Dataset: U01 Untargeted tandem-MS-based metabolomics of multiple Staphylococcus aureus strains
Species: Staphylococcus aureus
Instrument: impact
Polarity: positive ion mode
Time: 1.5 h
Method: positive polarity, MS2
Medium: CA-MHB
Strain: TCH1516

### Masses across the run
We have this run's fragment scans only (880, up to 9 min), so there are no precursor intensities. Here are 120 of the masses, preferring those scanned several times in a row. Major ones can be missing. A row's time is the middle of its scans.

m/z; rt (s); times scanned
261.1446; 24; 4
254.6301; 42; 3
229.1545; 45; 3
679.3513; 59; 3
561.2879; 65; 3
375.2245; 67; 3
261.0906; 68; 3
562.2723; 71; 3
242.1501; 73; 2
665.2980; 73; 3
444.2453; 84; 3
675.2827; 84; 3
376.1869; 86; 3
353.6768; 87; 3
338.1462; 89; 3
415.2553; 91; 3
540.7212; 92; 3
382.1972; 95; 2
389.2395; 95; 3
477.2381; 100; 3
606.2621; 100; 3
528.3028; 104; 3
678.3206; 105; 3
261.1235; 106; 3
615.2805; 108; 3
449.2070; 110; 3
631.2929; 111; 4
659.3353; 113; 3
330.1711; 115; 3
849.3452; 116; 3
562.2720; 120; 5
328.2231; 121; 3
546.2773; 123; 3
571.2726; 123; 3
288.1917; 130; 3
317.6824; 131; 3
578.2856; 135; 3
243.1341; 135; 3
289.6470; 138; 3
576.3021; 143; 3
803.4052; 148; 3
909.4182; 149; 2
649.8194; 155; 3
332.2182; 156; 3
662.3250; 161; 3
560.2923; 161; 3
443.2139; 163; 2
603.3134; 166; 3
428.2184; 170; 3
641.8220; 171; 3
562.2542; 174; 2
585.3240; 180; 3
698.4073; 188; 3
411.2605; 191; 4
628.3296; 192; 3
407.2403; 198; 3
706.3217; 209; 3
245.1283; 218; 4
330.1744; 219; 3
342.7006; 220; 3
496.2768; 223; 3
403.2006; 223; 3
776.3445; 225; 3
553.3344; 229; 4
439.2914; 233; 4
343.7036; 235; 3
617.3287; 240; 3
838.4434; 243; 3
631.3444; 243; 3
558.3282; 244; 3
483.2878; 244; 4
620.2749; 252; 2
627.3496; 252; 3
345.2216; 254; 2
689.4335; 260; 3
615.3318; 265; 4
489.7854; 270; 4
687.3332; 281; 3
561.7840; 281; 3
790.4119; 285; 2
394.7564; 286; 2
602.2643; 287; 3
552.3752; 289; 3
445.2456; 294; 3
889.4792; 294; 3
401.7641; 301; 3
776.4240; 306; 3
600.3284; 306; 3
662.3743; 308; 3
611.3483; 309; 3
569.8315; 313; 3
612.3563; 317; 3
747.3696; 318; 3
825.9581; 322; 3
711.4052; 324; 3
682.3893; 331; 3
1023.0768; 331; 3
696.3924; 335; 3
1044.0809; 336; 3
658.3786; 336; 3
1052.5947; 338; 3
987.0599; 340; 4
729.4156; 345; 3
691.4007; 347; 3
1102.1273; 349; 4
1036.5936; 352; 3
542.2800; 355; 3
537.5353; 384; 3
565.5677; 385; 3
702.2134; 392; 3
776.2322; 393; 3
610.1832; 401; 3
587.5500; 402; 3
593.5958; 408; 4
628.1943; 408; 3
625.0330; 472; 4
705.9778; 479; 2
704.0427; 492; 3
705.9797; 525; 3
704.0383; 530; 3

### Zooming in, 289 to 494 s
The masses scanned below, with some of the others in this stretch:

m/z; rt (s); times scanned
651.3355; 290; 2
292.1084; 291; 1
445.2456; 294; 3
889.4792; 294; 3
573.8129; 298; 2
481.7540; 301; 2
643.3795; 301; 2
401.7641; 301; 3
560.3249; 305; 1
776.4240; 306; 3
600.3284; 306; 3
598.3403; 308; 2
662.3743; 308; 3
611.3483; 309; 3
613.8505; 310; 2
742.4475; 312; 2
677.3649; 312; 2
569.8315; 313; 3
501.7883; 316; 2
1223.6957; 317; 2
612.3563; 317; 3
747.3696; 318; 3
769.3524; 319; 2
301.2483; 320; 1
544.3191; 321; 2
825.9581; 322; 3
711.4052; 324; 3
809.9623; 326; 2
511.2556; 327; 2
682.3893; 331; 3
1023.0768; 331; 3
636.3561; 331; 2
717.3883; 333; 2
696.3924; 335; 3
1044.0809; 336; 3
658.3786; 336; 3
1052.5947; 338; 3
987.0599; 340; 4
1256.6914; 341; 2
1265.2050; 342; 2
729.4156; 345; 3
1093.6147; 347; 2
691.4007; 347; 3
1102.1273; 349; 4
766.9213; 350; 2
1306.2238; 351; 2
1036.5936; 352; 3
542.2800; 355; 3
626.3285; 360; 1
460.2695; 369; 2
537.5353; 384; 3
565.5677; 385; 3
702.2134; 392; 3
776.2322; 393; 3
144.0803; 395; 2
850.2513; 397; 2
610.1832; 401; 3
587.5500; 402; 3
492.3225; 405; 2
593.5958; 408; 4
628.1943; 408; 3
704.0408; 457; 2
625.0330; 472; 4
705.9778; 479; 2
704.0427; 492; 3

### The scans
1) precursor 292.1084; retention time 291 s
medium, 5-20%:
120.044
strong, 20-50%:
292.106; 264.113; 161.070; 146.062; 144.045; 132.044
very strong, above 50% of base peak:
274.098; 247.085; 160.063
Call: Ion C17H14N3O2+, likely [M+H]+ of C17H13N3O2; structure open. (p = 0.98).
Peak formulas, by exact mass:
120.044 = C7H6NO+
132.044 = C8H6NO+
144.045 = C9H6NO+
161.070 = C9H9N2O+
247.085 = C16H11N2O+ (CH3NO lost)
264.113 = C16H14N3O+ (CO lost)
274.098 = C17H12N3O+ (H2O lost)
292.106 = C17H14N3O2+ (precursor)

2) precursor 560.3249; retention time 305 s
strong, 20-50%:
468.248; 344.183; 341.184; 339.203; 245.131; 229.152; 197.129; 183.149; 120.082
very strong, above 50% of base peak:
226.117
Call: Tentative composition C25H46N5O9+. This spectrum alone may not be enough to confirm it. (p = 0.58).
Peak formulas, by exact mass:
183.149 = C10H19N2O+
197.129 = C10H17N2O2+
226.117 = C10H16N3O3+
245.131 = C19H17+
341.184 = C15H25N4O5+
344.183 = C15H26N3O6+

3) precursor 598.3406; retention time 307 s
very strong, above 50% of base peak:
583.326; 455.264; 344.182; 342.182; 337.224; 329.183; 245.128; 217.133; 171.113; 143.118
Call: Formula: undetermined. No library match.

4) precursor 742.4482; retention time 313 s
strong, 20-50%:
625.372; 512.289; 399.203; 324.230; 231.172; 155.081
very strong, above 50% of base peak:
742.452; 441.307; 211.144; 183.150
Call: [M+H]+ of C38H59N7O8; a weak lead is CCC(C)C(NC(=O)C(NC(=O)C1CCCN1C(=O)C(Cc1ccccc1)NC(=O)C1CCCN1C(=O)CN)C(C)CC)C(=O)NC(C(=O)O)C(C)C or something close to it. (p = 0.52). Likely class: Polypeptides.
Ranked candidates for C38H59N7O8 [M+H]+:
CCC(C)C(NC(=O)C(NC(=O)C1CCCN1C(=O)C(Cc1ccccc1)NC(=O)C1CCCN1C(=O)CN)C(C)CC)C(=O)NC(C(=O)O)C(C)C (0.42)
CCC(C)C(NC(=O)C1CCCN1C(=O)C(Cc1ccccc1)NC(=O)C1CCCN1C(=O)CN)C(=O)NC(CC(C)C)C(=O)NC(C(=O)O)C(C)C (0.12)
none of these (0.46)
Peak formulas, by exact mass:
155.081 = C7H11N2O2+
183.150 = C10H19N2O+
211.144 = C11H19N2O2+
512.289 = C27H38N5O5+
742.452 = C38H60N7O8+ (precursor)

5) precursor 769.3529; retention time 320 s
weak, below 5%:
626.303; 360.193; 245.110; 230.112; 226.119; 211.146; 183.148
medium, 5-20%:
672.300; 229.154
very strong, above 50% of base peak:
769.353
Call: Ion C39H50N6NaO9+, likely [M+Na]+ of C39H50N6O9; structure open. (p = 0.89) Likely class: Polypeptides. Another ion of the same compound would help confirm this.

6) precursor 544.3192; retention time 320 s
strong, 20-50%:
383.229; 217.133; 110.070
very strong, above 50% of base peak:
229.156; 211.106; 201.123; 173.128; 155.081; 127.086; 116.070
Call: Low-mass fragments fit 116.070 C5H10NO2+. Formula: undetermined. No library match.

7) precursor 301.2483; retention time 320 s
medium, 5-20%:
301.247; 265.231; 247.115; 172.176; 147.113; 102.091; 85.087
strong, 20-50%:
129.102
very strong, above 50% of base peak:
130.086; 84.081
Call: [M+H]+ of C16H32N2O3. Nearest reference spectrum Lys-C10:0, CCCCCCCCCC(=O)NC(CCCCN)C(=O)O; the fit is partial, so an isomer is as likely. Could also be C10:0 N-Acyl Lysine (CCCCCCCCCC(=O)NCCCCC(N)C(=O)O).
Peak formulas, by exact mass:
84.081 = C5H10N+
102.091 = C5H12NO+
129.102 = C6H13N2O+
130.086 = C6H12NO2+
147.113 = C6H15N2O2+
301.247 = C16H33N2O3+ (precursor)

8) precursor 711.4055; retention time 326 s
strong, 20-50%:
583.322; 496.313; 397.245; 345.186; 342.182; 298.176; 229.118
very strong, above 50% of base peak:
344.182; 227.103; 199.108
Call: Formula: undetermined. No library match.

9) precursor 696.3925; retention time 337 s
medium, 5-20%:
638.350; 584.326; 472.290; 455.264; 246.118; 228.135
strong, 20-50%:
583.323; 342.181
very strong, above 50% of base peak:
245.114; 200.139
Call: Formula: undetermined. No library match.

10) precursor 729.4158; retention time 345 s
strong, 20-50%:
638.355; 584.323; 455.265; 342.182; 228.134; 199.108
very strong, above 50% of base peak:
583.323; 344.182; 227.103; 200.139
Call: Mass differences fit C3H9NO2 to 638.355. Formula: undetermined. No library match.

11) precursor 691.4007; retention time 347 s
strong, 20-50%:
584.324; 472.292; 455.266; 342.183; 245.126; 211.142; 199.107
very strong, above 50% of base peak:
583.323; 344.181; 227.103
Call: Formula: undetermined. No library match.

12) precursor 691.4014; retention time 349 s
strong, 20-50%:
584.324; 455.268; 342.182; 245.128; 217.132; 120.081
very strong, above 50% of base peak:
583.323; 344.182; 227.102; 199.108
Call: Low-mass fragments fit 120.081 C8H10N+. Possible markers: 120.081 (phenylalanine immonium). Formula: undetermined. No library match.

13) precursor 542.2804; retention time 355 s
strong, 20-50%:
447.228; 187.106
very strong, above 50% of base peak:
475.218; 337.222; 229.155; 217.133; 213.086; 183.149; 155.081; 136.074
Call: Formula: undetermined. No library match.

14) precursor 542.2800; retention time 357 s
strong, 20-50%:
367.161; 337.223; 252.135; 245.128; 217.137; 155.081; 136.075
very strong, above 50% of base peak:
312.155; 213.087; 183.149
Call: Formula: undetermined. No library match.

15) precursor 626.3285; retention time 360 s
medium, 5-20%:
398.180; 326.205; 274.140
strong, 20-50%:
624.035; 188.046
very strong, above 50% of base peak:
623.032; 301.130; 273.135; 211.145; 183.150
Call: Ion C31H44N7O7+, likely [M+H]+ of C31H43N7O7; structure open. (p = 0.94).
Peak formulas, by exact mass:
183.150 = C10H19N2O+
188.046 = C9H6N3O2+

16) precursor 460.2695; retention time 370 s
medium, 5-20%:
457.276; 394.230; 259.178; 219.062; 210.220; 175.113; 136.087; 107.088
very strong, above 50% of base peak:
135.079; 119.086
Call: Tentative composition C26H38NO6+. (p = 0.72).
Peak formulas, by exact mass:
119.086 = C9H11+
135.079 = C9H11O+
210.220 = C14H28N+

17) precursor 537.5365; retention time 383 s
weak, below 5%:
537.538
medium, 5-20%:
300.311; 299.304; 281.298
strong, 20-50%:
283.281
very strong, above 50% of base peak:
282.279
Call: [M+H]+ of C34H68N2O2; a weak lead is N-[2-(hexadecanoylamino)ethyl]hexadecanamide, CCCCCCCCCCCCCCCC(=O)NCCNC(=O)CCCCCCCCCCCCCCC or something close to it. (p = 0.68). Likely class: Fatty Acyls.
Peak formulas, by exact mass:
282.279 = C18H36NO+
299.304 = C18H39N2O+
537.538 = C34H69N2O2+ (precursor)

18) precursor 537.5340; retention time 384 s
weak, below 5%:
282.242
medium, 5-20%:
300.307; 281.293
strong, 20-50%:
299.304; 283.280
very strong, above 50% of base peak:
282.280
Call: [M+H]+ of C34H68N2O2; a weak lead is N-[2-(hexadecanoylamino)ethyl]hexadecanamide, CCCCCCCCCCCCCCCC(=O)NCCNC(=O)CCCCCCCCCCCCCCC or something close to it. (p = 0.68). Likely class: Fatty Acyls.
Peak formulas, by exact mass:
281.293 = C18H37N2+
282.280 = C18H36NO+
299.304 = C18H39N2O+

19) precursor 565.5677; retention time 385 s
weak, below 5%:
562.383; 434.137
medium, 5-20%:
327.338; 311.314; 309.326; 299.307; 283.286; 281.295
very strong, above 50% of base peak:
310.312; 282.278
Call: Likely N-[2-(hexadecanoylamino)ethyl]octadecanamide, CCCCCCCCCCCCCCCCCC(=O)NCCNC(=O)CCCCCCCCCCCCCCC or a close isomer (C36H72N2O2, [M+H]+). (p = 0.73). Likely class: Fatty Acyls.
Peak formulas, by exact mass:
281.295 = C18H37N2+
282.278 = C18H36NO+
299.307 = C18H39N2O+
309.326 = C20H41N2+
310.312 = C20H40NO+
327.338 = C20H43N2O+

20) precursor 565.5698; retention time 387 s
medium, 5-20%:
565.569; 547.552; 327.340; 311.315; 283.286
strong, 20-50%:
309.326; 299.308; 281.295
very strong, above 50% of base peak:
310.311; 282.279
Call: [M+H]+ of C36H72N2O2; a weak lead is N-[2-(hexadecanoylamino)ethyl]octadecanamide, CCCCCCCCCCCCCCCCCC(=O)NCCNC(=O)CCCCCCCCCCCCCCC or something close to it. A better scan would help confirm this. (p = 0.69).
Peak formulas, by exact mass:
281.295 = C18H37N2+
282.279 = C18H36NO+
309.326 = C20H41N2+
310.311 = C20H40NO+
547.552 = C36H71N2O+ (H2O lost)
565.569 = C36H73N2O2+ (precursor)

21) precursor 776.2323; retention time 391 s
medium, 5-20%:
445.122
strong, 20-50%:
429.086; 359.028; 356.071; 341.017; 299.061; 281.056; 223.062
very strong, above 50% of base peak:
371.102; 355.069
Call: Reads as siloxane background ion. (p = 0.95)

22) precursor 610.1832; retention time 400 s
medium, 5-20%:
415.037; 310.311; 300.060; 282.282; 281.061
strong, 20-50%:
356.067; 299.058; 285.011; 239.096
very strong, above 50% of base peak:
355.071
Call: Reads as siloxane background ion. A better scan would help confirm this. (p = 0.93)

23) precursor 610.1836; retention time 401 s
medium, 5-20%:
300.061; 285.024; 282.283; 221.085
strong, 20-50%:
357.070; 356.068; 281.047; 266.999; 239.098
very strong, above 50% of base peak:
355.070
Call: Reads as siloxane background ion. A better scan would help confirm this. (p = 0.93)

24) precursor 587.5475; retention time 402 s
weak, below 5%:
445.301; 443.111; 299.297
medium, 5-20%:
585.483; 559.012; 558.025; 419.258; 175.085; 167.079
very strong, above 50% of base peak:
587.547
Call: Composition C36H72N2NaO2+; not identified further. Another ion of the same compound would help confirm this.

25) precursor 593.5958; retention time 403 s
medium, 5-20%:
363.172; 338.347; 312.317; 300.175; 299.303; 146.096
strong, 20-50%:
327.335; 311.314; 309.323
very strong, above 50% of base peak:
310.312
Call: Ion C38H77N2O2+, likely [M+H]+ of C38H76N2O2; structure open. A better scan would help confirm this. (p = 0.79).
Ranked candidates for C38H76N2O2 [M+H]+:
CCCCCCCCCCCCCCCCCC(=O)NCCNC(=O)CCCCCCCCCCCCCCCCC (0.35)
CC(C)CCCCCCCCCCCCCCC(=O)NCCNC(=O)CCCCCCCCCCCCCCC(C)C (0.04)
none of these (0.61)
Peak formulas, by exact mass:
146.096 = C10H12N+
299.303 = C18H39N2O+
310.312 = C20H40NO+
327.335 = C20H43N2O+

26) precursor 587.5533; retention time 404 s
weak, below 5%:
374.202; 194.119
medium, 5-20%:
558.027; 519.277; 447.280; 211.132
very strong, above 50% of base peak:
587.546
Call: Tentative composition C36H72N2NaO2+. Another ion of the same compound would help confirm this.

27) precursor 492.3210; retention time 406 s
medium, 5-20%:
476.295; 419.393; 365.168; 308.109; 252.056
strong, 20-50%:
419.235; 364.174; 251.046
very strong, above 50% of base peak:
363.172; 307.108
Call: [M+NH4]+ of C28H43O4P; best candidate, uncertain: bis(2,4-ditert-butylphenyl) hydrogen phosphate, CC(C)(C)c1ccc(OP(=O)(O)Oc2ccc(C(C)(C)C)cc2C(C)(C)C)c(C(C)(C)C)c1. (p = 0.62). Likely class: Organic phosphoric acids and derivatives.
Ranked candidates for C28H43O4P [M+NH4]+:
bis(2,4-ditert-butylphenyl) hydrogen phosphate, CC(C)(C)c1ccc(OP(=O)(O)Oc2ccc(C(C)(C)C)cc2C(C)(C)C)c(C(C)(C)C)c1 (0.62)
bis(2,6-ditert-butylphenyl) hydrogen phosphate, CC(C)(C)c1cccc(C(C)(C)C)c1OP(=O)(O)Oc1c(C(C)(C)C)cccc1C(C)(C)C (0.04)
bis(3,5-ditert-butylphenyl) hydrogen phosphate, CC(C)(C)c1cc(OP(=O)(O)Oc2cc(C(C)(C)C)cc(C(C)(C)C)c2)cc(C(C)(C)C)c1 (0.03)
none of these (0.31)
Peak formulas, by exact mass:
251.046 = C12H12O4P+
307.108 = C16H20O4P+
363.172 = C20H28O4P+
419.235 = C24H36O4P+ (C4H11N lost)
476.295 = C27H43NO4P+ (CH4 lost)

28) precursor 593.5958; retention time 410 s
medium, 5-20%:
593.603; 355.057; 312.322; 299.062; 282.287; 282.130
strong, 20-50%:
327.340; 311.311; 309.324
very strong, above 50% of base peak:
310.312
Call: Ion C38H77N2O2+, likely [M+H]+ of C38H76N2O2; structure open. A better scan would help confirm this. (p = 0.79).
Ranked candidates for C38H76N2O2 [M+H]+:
CCCCCCCCCCCCCCCCCC(=O)NCCNC(=O)CCCCCCCCCCCCCCCCC (0.35)
CC(C)CCCCCCCCCCCCCCC(=O)NCCNC(=O)CCCCCCCCCCCCCCC(C)C (0.04)
none of these (0.61)
Peak formulas, by exact mass:
309.324 = C20H41N2+
310.312 = C20H40NO+
593.603 = C38H77N2O2+ (precursor)

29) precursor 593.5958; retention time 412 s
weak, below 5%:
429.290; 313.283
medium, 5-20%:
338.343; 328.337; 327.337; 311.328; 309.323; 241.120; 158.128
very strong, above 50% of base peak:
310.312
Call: Likely CCCCCCCCCCCCCCCCCC(=O)NCCNC(=O)CCCCCCCCCCCCCCCCC or a close isomer (C38H76N2O2, [M+H]+). (p = 0.72). Likely class: Fatty Acyls.
Peak formulas, by exact mass:
309.323 = C20H41N2+
310.312 = C20H40NO+
311.328 = C21H43O+
313.283 = C18H37N2O2+
327.337 = C20H43N2O+
338.343 = C22H44NO+

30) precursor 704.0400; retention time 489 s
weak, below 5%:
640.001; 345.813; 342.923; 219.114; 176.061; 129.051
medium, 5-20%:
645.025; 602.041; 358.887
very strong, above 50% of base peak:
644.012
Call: Formula only (level 4): C19H21ClF3N3O20, [M+H]+.
Peak formulas, by exact mass:
176.061 = C9H7FN3+
640.001 = C18H17ClF2NO20+ (CH5FN2 lost)
644.012 = C18H18ClF3NO19+ (CH4N2O lost)

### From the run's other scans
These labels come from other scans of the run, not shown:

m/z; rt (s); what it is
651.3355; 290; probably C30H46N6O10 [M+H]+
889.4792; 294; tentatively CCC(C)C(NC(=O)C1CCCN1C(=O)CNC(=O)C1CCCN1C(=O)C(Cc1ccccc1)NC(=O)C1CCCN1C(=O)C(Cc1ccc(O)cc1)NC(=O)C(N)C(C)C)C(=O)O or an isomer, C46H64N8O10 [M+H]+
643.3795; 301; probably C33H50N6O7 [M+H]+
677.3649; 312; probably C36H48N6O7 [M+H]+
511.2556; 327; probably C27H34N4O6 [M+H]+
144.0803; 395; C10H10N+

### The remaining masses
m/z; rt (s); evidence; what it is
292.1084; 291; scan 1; probably C17H13N3O2 [M+H]+
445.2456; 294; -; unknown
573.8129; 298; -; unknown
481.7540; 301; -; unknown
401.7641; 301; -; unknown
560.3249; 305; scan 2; tentatively C25H46N5O9+
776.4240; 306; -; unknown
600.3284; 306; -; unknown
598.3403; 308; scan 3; unknown
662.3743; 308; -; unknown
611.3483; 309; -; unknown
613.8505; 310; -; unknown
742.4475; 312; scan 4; tentatively CCC(C)C(NC(=O)C(NC(=O)C1CCCN1C(=O)C(Cc1ccccc1)NC(=O)C1CCCN1C(=O)CN)C(C)CC)C(=O)NC(C(=O)O)C(C)C or an isomer, C38H59N7O8 [M+H]+
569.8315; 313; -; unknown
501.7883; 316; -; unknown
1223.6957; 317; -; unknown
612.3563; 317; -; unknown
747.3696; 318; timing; probably [M+H]+ of the molecule that gives 769.3524 (C39H50N6O9)
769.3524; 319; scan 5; probably C39H50N6O9 [M+Na]+
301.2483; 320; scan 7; tentatively Lys-C10:0 or an isomer, C16H32N2O3 [M+H]+
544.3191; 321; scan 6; unknown
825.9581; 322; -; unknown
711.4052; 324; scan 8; unknown
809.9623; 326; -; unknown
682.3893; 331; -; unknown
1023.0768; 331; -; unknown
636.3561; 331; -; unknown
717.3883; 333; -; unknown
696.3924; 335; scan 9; unknown
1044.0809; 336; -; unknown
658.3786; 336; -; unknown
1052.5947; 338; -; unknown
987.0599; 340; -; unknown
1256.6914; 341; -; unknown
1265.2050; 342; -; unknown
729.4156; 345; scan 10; unknown
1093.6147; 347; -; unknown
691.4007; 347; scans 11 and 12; unknown
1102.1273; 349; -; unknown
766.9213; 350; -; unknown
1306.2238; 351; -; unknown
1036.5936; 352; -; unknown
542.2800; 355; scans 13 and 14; unknown
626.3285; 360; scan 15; probably C31H43N7O7 [M+H]+
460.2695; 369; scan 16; tentatively C26H38NO6+
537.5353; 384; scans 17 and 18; tentatively N-[2-(hexadecanoylamino)ethyl]hexadecanamide or an isomer, C34H68N2O2 [M+H]+, usually a lab contaminant
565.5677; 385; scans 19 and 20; likely N-[2-(hexadecanoylamino)ethyl]octadecanamide or an isomer, C36H72N2O2 [M+H]+, usually a lab contaminant
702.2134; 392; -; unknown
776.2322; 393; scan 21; probably a siloxane background ion
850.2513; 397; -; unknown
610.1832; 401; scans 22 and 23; probably a siloxane background ion
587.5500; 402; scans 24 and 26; probably C36H72N2NaO2+
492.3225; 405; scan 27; tentatively bis(2,4-ditert-butylphenyl) hydrogen phosphate, C28H43O4P [M+NH4]+, usually a lab contaminant
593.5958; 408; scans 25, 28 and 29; likely CCCCCCCCCCCCCCCCCC(=O)NCCNC(=O)CCCCCCCCCCCCCCCCC or an isomer, C38H76N2O2 [M+H]+, usually a lab contaminant
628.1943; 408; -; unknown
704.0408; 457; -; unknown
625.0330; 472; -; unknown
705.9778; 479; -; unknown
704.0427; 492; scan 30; probably C19H21ClF3N3O20 [M+H]+

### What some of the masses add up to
- At 319 s, 2 masses probably come from one molecule, C39H50N6O9: 769.3524 [M+Na]+ and 747.3696 [M+H]+.